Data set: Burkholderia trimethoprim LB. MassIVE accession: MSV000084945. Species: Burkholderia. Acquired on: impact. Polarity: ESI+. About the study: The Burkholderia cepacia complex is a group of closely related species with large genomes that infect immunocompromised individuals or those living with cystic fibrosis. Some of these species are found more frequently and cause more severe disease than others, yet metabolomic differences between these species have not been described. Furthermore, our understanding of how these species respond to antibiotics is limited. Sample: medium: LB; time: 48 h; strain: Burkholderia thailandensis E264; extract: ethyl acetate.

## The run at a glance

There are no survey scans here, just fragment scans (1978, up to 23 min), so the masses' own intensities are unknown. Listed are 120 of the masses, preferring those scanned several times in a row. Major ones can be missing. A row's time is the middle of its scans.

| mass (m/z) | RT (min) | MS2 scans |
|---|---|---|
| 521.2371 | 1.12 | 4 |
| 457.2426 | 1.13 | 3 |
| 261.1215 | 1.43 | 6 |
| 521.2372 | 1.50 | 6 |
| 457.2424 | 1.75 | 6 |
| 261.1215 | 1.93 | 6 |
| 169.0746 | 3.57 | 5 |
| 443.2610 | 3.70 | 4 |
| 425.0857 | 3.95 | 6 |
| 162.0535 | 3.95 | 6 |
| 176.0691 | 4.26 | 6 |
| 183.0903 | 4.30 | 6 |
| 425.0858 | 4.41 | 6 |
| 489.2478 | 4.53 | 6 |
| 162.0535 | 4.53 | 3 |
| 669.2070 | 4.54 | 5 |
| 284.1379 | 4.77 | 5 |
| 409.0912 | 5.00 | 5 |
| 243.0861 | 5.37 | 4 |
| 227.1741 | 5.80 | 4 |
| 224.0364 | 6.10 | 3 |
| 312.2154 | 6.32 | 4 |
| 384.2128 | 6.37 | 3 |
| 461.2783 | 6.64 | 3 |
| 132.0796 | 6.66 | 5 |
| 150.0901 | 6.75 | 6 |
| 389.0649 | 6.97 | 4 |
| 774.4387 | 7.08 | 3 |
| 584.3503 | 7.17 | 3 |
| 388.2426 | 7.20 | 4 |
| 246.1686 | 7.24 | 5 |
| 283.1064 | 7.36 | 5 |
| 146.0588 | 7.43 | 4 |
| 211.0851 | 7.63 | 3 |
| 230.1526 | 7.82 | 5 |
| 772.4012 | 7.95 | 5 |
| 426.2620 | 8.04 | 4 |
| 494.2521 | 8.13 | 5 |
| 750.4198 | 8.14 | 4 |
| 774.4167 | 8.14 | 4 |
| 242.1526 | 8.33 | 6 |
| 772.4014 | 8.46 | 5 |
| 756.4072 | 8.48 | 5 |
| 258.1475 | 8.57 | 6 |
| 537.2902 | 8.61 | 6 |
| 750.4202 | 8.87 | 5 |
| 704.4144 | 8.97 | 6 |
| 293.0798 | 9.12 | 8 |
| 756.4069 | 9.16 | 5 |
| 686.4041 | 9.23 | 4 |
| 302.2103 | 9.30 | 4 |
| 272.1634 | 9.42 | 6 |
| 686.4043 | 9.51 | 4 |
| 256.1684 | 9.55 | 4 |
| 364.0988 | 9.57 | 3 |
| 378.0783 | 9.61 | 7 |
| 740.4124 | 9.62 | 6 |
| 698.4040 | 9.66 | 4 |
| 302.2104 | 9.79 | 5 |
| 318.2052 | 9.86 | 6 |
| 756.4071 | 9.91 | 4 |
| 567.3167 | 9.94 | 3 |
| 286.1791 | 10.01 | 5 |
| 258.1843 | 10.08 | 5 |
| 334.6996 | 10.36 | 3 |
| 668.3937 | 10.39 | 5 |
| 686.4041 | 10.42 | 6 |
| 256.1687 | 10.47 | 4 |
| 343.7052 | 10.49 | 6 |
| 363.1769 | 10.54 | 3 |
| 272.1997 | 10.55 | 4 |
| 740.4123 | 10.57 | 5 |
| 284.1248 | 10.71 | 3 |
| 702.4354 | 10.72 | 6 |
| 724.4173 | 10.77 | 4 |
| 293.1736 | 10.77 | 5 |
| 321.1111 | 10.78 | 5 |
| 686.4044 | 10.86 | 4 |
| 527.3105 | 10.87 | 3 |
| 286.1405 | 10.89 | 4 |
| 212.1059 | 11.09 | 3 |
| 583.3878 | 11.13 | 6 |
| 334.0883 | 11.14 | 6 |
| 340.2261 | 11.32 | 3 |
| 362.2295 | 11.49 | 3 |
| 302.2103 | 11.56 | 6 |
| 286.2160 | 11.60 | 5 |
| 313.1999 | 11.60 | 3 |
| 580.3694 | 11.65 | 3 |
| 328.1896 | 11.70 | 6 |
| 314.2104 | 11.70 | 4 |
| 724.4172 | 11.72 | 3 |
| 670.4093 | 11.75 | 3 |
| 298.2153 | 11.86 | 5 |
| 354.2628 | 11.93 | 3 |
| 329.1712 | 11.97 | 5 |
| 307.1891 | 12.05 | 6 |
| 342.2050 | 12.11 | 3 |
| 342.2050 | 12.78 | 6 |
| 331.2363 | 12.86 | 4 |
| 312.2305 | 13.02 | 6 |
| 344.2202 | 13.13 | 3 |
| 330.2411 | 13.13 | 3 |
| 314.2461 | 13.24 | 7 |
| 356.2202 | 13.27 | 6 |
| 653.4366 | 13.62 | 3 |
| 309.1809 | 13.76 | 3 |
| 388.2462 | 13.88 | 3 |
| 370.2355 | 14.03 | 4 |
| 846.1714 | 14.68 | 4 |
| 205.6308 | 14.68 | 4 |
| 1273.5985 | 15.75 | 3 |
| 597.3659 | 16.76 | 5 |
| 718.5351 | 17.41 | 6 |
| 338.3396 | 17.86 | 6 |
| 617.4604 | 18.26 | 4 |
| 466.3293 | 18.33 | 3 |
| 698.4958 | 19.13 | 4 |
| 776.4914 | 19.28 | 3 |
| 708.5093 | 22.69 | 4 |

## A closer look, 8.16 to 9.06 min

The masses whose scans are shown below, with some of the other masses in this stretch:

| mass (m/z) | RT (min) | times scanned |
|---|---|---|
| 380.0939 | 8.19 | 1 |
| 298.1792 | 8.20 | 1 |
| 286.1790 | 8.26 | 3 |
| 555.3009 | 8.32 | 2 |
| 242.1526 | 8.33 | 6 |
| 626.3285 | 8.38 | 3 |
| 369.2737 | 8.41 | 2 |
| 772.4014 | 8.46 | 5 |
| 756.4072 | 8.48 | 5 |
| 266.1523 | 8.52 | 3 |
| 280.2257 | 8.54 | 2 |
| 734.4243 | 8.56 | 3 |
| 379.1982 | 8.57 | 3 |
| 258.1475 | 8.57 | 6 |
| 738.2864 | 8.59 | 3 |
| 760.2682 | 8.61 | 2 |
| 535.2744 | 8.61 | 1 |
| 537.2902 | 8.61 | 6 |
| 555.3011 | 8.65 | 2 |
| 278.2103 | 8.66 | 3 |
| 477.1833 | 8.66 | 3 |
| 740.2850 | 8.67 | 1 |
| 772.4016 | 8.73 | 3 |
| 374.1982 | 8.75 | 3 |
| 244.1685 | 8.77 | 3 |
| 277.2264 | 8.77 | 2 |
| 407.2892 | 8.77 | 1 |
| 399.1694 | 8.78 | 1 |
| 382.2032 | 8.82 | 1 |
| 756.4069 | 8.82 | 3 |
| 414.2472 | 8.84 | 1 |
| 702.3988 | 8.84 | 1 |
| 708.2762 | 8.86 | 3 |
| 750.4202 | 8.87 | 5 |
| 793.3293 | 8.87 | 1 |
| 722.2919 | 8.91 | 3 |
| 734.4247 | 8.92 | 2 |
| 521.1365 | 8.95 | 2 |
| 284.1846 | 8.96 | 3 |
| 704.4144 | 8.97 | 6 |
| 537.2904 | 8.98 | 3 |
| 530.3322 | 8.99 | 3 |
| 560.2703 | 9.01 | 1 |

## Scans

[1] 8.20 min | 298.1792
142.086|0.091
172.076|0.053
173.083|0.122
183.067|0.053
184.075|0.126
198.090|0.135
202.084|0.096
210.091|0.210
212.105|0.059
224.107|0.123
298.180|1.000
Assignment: The ion is best explained as C19H24NO2+.
Peak assignments:
142.086 C7H12NO2+
172.076 C11H10NO+
173.083 C11H11NO+•
183.067 C12H9NO+•
184.075 C12H10NO+
198.090 C13H12NO+
202.084 C12H12NO2+
210.091 C14H12NO+
212.105 C14H14NO+
224.107 C15H14NO+
298.180 precursor

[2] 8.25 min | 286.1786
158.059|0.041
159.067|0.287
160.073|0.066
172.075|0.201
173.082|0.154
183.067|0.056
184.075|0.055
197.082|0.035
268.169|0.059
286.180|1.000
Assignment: Ion C18H24NO2+, likely [M+H]+ of C18H23NO2; structure open. Confidence 1.00.
Peak assignments:
158.059 C10H8NO+
159.067 C10H9NO+•
172.075 C11H10NO+
173.082 C11H11NO+•
183.067 C12H9NO+•
184.075 C12H10NO+
197.082 C13H11NO+•
268.169 C18H22NO+
286.180 precursor
Possible structures for C18H23NO2 [M+H]+ (probability):
CCCCCCC(=O)CCc1cc(=O)c2ccccc2[nH]1 (in silico): 15%
3-methyl-2-octanoyl-1H-quinolin-4-one, CCCCCCCC(=O)c1[nH]c2ccccc2c(=O)c1C: 6%
CC(=O)CCCCCCCc1cc(=O)c2ccccc2[nH]1: 3%
not listed: 76%

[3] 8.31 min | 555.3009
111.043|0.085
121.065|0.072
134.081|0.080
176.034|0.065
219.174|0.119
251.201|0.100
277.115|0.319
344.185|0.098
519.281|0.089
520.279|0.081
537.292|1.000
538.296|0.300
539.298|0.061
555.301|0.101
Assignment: Losses from the precursor: H2O to 537.292. Tentative formulas, best first: C29H44N2NaO7+ 0.61. The first would be C29H44N2O7 as [M+Na]+. Assuming C29H44N2NaO7+: fragment formulas: 537.292 C29H42N2NaO6+, 344.185 C20H26NO4+, 251.201 C16H27O2+, 219.174 C15H23O+, 176.034 C9H6NO3+, 134.081 C5H12NO3+, 121.065 C8H9O+, 111.043 C6H7O2+.

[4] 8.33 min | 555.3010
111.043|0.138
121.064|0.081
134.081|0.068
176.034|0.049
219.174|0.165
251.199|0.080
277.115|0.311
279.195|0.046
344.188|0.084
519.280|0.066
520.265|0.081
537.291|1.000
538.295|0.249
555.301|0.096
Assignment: Losses from the precursor: H2O to 537.291. By mass alone: 134.081 C5H12NO3+. Tentative formulas, best first: C29H44N2NaO7+ 0.16.

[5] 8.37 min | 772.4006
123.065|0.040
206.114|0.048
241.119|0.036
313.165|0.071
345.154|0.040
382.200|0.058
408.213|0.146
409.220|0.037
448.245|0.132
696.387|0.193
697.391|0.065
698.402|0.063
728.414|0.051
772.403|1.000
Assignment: Losses from the precursor: CO2 to 728.414, C2H2O3 to 698.402.

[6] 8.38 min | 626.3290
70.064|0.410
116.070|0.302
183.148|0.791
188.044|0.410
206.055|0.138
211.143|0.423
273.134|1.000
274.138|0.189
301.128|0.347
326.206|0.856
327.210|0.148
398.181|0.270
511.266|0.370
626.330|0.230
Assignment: Ion C31H44N7O7+, likely [M+H]+ of C31H43N7O7; structure open. Confidence 0.75.
Peak assignments:
70.064 C4H8N+
116.070 C5H10NO2+
183.148 C10H19N2O+
188.044 C9H6N3O2+
206.055 C9H8N3O3+
211.143 C11H19N2O2+
273.134 C14H17N4O2+
398.181 C20H24N5O4+
626.330 precursor

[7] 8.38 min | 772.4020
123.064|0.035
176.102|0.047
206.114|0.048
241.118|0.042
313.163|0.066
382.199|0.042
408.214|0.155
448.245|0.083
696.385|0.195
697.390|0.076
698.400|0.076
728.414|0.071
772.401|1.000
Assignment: Losses from the precursor: CO2 to 728.414, C2H2O3 to 698.400.

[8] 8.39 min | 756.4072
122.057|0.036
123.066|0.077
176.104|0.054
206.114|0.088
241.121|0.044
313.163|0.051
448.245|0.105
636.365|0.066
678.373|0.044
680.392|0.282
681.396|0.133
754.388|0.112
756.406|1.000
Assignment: Tentative formulas, best first: C45H58NO9+ 0.11.

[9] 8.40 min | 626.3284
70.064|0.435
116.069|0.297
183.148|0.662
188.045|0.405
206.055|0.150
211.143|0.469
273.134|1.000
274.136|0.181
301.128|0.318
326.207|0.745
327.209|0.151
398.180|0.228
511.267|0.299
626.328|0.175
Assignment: Ion C31H44N7O7+, likely [M+H]+ of C31H43N7O7; structure open. Confidence 0.75.
Peak assignments:
70.064 C4H8N+
116.069 C5H10NO2+
183.148 C10H19N2O+
188.045 C9H6N3O2+
206.055 C9H8N3O3+
211.143 C11H19N2O2+
398.180 C20H24N5O4+
626.328 precursor

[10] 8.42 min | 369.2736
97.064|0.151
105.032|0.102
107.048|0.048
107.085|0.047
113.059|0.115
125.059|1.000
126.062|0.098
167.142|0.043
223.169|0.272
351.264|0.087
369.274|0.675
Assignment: Ion C20H37N2O4+, likely [M+H]+ of C20H36N2O4; structure open. Confidence 0.75.
Peak assignments:
97.064 C6H9O+
105.032 C7H5O+
107.048 C7H7O+
107.085 C8H11+
113.059 C6H9O2+
125.059 C7H9O2+
167.142 C11H19O+
223.169 C14H23O2+
351.264 C20H35N2O3+
369.274 precursor

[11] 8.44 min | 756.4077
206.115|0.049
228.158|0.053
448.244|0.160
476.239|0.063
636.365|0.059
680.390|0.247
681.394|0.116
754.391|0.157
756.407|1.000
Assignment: Tentative formulas, best first: C45H58NO9+ 0.11.

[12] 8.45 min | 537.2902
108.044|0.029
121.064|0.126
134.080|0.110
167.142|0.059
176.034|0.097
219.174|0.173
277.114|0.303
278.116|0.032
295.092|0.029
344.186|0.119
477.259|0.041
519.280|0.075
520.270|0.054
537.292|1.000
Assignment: Tentative composition C26H41N4O8+. A better scan would help confirm this. Confidence 0.69.
Peak assignments:
108.044 C6H6NO+
121.064 C8H9O+
134.080 C5H12NO3+
167.142 C11H19O+
176.034 C9H6NO3+
219.174 C15H23O+
295.092 C13H15N2O6+
477.259 C25H37N2O7+
519.280 C26H39N4O7+
537.292 precursor

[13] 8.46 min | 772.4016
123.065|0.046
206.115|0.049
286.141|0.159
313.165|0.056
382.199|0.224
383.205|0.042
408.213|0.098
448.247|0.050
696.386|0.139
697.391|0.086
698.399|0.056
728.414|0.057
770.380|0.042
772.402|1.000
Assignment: Losses from the precursor: CO2 to 728.414, C2H2O3 to 698.399.

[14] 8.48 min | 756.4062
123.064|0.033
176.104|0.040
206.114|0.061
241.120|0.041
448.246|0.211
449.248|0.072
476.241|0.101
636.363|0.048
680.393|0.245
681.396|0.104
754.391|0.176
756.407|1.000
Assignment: Tentative formulas, best first: C45H58NO9+ 0.12.

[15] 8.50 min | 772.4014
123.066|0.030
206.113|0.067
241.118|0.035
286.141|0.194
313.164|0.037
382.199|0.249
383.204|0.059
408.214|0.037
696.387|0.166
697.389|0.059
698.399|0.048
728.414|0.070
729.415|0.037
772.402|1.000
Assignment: Losses from the precursor: CO2 to 728.414, C2H2O3 to 698.399.

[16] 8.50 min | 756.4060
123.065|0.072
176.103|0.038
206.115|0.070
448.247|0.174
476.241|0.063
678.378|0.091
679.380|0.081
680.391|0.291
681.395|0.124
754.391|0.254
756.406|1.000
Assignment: Tentative formulas, best first: C45H58NO9+ 0.10.

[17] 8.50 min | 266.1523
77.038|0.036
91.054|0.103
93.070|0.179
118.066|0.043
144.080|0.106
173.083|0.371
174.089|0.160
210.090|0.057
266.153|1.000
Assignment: Ion C18H20NO+, likely [M+H]+ of C18H19NO; structure open. Confidence 0.87. Class: Quinolines and derivatives.
Peak assignments:
77.038 C6H5+
91.054 C7H7+
93.070 C7H9+
144.080 C10H10N+
173.083 C11H11NO+•
210.090 C14H12NO+
266.153 precursor

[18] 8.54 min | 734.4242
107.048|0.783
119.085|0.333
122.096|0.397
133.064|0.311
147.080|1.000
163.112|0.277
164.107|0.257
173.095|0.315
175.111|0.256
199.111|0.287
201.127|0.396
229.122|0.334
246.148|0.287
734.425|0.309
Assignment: By mass alone: 164.107 C10H14NO+, 163.112 C11H15O+, 122.096 C8H12N+, 119.085 C9H11+. Tentative formulas, best first: C36H64NO14+ 0.38; C36H65NO12P+ 0.34; C43H60NO9+ 0.24.

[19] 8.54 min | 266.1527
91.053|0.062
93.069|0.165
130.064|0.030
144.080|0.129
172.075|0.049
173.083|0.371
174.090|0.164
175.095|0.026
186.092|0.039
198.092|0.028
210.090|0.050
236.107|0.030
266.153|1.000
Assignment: Ion C18H20NO+, likely [M+H]+ of C18H19NO; structure open. Confidence 0.87.
Peak assignments:
91.053 C7H7+
93.069 C7H9+
130.064 C9H8N+
144.080 C10H10N+
172.075 C11H10NO+
173.083 C11H11NO+•
174.090 C11H12NO+
186.092 C12H12NO+
210.090 C14H12NO+
236.107 C16H14NO+
266.153 precursor

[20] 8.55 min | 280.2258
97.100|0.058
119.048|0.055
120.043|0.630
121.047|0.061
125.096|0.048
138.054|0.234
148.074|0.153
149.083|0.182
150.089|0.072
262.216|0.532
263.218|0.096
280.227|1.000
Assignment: Ion C17H30NO2+, likely [M+H]+ of C17H29NO2; structure open. Confidence 0.82.
Peak assignments:
97.100 C7H13+
119.048 C8H7O+
120.043 C7H6NO+
125.096 C8H13O+
138.054 C7H8NO2+
148.074 C9H10NO+
149.083 C9H11NO+•
262.216 C17H28NO+
280.227 precursor

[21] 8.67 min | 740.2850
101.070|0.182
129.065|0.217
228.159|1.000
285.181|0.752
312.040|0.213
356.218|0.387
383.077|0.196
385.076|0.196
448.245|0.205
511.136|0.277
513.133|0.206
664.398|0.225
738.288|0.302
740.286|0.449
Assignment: By mass alone: 101.070 C4H9N2O+.

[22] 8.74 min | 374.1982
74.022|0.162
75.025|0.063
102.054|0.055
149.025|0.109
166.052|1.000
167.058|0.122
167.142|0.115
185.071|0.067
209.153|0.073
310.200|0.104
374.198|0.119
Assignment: By mass alone: 102.054 C4H8NO2+, 74.022 C2H4NO2+.

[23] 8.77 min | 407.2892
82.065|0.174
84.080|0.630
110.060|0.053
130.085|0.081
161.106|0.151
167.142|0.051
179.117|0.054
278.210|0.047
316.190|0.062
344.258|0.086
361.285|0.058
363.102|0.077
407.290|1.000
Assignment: Ion C23H39N2O4+, likely [M+H]+ of C23H38N2O4; structure open. Confidence 0.71.
Peak assignments:
82.065 C5H8N+
84.080 C5H10N+
110.060 C6H8NO+
130.085 C6H12NO2+
161.106 C10H13N2+
167.142 C11H19O+
179.117 C10H15N2O+
278.210 C17H28NO2+
344.258 C22H34NO2+
361.285 C22H37N2O2+
407.290 precursor

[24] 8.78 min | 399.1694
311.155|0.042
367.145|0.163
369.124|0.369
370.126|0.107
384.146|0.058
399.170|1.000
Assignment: Ion C25H23N2O3+, likely [M+H]+ of C25H22N2O3; structure open. Confidence 0.75.
Peak assignments:
367.145 C24H19N2O2+
369.124 C23H17N2O3+
384.146 C24H20N2O3+•
399.170 precursor
Possible structures for C25H22N2O3 [M+H]+ (probability):
COc1ccc2c(c1OC)C(=O)N1c3ccccc3N=C(c3ccc(C)cc3)CC21: 7%
COc1ccc2c(c1OC)C(=O)N1c3ccc(C)cc3N=C(c3ccccc3)CC21: 6%
not listed: 87%

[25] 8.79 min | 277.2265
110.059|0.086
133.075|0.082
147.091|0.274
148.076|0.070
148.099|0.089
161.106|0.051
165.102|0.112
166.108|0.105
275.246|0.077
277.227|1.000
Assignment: Tentative composition C17H29N2O+. Confidence 0.65.
Peak assignments:
110.059 C6H8NO+
133.075 C8H9N2+
147.091 C9H11N2+
148.076 C9H10NO+
148.099 C9H12N2+•
161.106 C10H13N2+
165.102 C9H13N2O+
166.108 C9H14N2O+•
277.227 precursor

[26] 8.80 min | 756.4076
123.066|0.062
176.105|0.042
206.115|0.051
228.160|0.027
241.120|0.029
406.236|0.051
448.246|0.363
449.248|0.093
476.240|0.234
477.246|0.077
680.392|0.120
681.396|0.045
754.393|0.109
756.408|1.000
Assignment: Tentative formulas, best first: C45H58NO9+ 0.14.

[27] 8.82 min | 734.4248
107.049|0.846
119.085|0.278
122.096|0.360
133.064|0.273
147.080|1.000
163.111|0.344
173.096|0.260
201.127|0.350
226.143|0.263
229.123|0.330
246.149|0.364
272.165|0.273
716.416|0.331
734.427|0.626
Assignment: Losses from the precursor: H2O to 716.416. By mass alone: 122.096 C8H12N+, 119.085 C9H11+.

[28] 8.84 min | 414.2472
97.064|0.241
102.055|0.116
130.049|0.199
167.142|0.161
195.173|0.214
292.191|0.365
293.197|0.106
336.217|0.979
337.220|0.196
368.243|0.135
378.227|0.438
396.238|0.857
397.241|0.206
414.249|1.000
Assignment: Tentative composition C21H36NO7+. Confidence 0.57.
Peak assignments:
97.064 C6H9O+
102.055 C4H8NO2+
130.049 C5H8NO3+
167.142 C11H19O+
195.173 C13H23O+
292.191 C17H26NO3+
336.217 C19H30NO4+
368.243 C20H34NO5+
378.227 C21H32NO5+
396.238 C21H34NO6+
414.249 precursor

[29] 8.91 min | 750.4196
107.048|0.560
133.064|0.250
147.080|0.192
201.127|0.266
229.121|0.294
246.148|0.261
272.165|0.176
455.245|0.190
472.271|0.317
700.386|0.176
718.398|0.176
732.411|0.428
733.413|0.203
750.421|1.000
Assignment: Best formula C47H54F3N3O2 as [M+H]+; not identified further.
Peak assignments:
229.121 C15H17O2+
246.148 C15H20NO2+
272.165 C17H21FN2+•
700.386 C46H49F3N3+
718.398 C46H51F3N3O+
732.411 C47H53F3N3O+
750.421 precursor

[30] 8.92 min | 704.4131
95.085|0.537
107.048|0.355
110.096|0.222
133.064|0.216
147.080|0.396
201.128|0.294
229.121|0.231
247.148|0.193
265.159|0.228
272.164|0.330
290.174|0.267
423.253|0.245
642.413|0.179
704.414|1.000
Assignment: By mass alone: 110.096 C7H12N+, 95.085 C7H11+. Tentative formulas, best first: C42H58NO8+ 0.44.

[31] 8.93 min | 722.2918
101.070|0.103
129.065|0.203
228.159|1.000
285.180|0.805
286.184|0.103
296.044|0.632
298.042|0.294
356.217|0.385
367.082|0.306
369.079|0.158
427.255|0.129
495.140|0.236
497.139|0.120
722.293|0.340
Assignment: C26H44N9O15+ fits the precursor's mass; [M+H]+ of C26H43N9O15. Structure not assigned.
Peak assignments:
101.070 C4H9N2O+
129.065 C5H9N2O2+
228.159 C12H22NO3+
722.293 precursor

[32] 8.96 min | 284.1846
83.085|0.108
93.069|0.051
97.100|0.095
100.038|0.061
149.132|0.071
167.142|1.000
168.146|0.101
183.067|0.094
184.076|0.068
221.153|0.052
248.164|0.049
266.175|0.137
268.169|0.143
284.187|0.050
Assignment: The ion is C15H26NO4+. Confidence 1.00.
Peak assignments:
83.085 C6H11+
93.069 C7H9+
97.100 C7H13+
100.038 C4H6NO2+
149.132 C11H17+
167.142 C11H19O+
221.153 C14H21O2+
248.164 C15H22NO2+
266.175 C15H24NO3+
284.187 precursor

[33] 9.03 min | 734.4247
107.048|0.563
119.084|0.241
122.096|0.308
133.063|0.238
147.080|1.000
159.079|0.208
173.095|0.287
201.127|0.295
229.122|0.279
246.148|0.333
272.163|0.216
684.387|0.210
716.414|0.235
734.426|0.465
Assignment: Losses from the precursor: H2O to 716.414. By mass alone: 122.096 C8H12N+, 119.084 C9H11+. Tentative formulas, best first: C36H64NO14+ 0.46; C43H60NO9+ 0.13.

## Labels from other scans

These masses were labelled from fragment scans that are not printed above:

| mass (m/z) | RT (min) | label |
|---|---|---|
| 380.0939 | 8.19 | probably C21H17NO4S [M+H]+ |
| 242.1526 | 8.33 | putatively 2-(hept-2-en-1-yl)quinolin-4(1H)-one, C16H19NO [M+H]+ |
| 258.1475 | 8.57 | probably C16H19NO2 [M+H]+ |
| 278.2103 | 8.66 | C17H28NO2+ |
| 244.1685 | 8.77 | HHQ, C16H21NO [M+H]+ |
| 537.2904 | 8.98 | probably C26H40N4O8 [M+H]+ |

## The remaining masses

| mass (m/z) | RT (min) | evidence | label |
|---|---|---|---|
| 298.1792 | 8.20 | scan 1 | C19H24NO2+ |
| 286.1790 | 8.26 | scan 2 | probably C18H23NO2 [M+H]+ |
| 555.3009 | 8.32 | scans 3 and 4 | unlabelled |
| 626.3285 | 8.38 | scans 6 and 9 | probably C31H43N7O7 [M+H]+ |
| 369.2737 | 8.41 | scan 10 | probably C20H36N2O4 [M+H]+ |
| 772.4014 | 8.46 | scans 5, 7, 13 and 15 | unlabelled |
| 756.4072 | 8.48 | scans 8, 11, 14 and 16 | unlabelled |
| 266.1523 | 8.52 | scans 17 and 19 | probably C18H19NO [M+H]+ |
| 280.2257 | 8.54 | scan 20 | probably C17H29NO2 [M+H]+ |
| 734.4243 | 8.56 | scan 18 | unlabelled |
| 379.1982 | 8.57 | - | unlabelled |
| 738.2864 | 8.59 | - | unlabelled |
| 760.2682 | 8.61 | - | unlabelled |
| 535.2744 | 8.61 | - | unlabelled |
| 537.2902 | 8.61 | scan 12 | tentatively C26H41N4O8+ |
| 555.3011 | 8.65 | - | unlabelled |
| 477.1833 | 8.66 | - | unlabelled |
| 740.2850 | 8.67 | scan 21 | unlabelled |
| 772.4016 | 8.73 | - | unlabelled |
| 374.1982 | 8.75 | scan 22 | unlabelled |
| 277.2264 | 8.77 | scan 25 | tentatively C17H29N2O+ |
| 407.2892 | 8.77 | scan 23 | probably C23H38N2O4 [M+H]+ |
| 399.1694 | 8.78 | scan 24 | probably C25H22N2O3 [M+H]+ |
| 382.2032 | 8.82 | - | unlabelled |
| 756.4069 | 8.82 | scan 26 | unlabelled |
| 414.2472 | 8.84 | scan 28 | tentatively C21H36NO7+ |
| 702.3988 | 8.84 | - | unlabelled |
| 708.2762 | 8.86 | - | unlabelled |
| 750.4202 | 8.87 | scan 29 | probably C47H54F3N3O2 [M+H]+ |
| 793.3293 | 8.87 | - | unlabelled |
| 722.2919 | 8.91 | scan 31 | probably C26H43N9O15 [M+H]+ |
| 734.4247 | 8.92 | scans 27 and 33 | unlabelled |
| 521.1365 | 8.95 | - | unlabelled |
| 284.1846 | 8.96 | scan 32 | C15H26NO4+ |
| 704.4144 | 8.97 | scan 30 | unlabelled |
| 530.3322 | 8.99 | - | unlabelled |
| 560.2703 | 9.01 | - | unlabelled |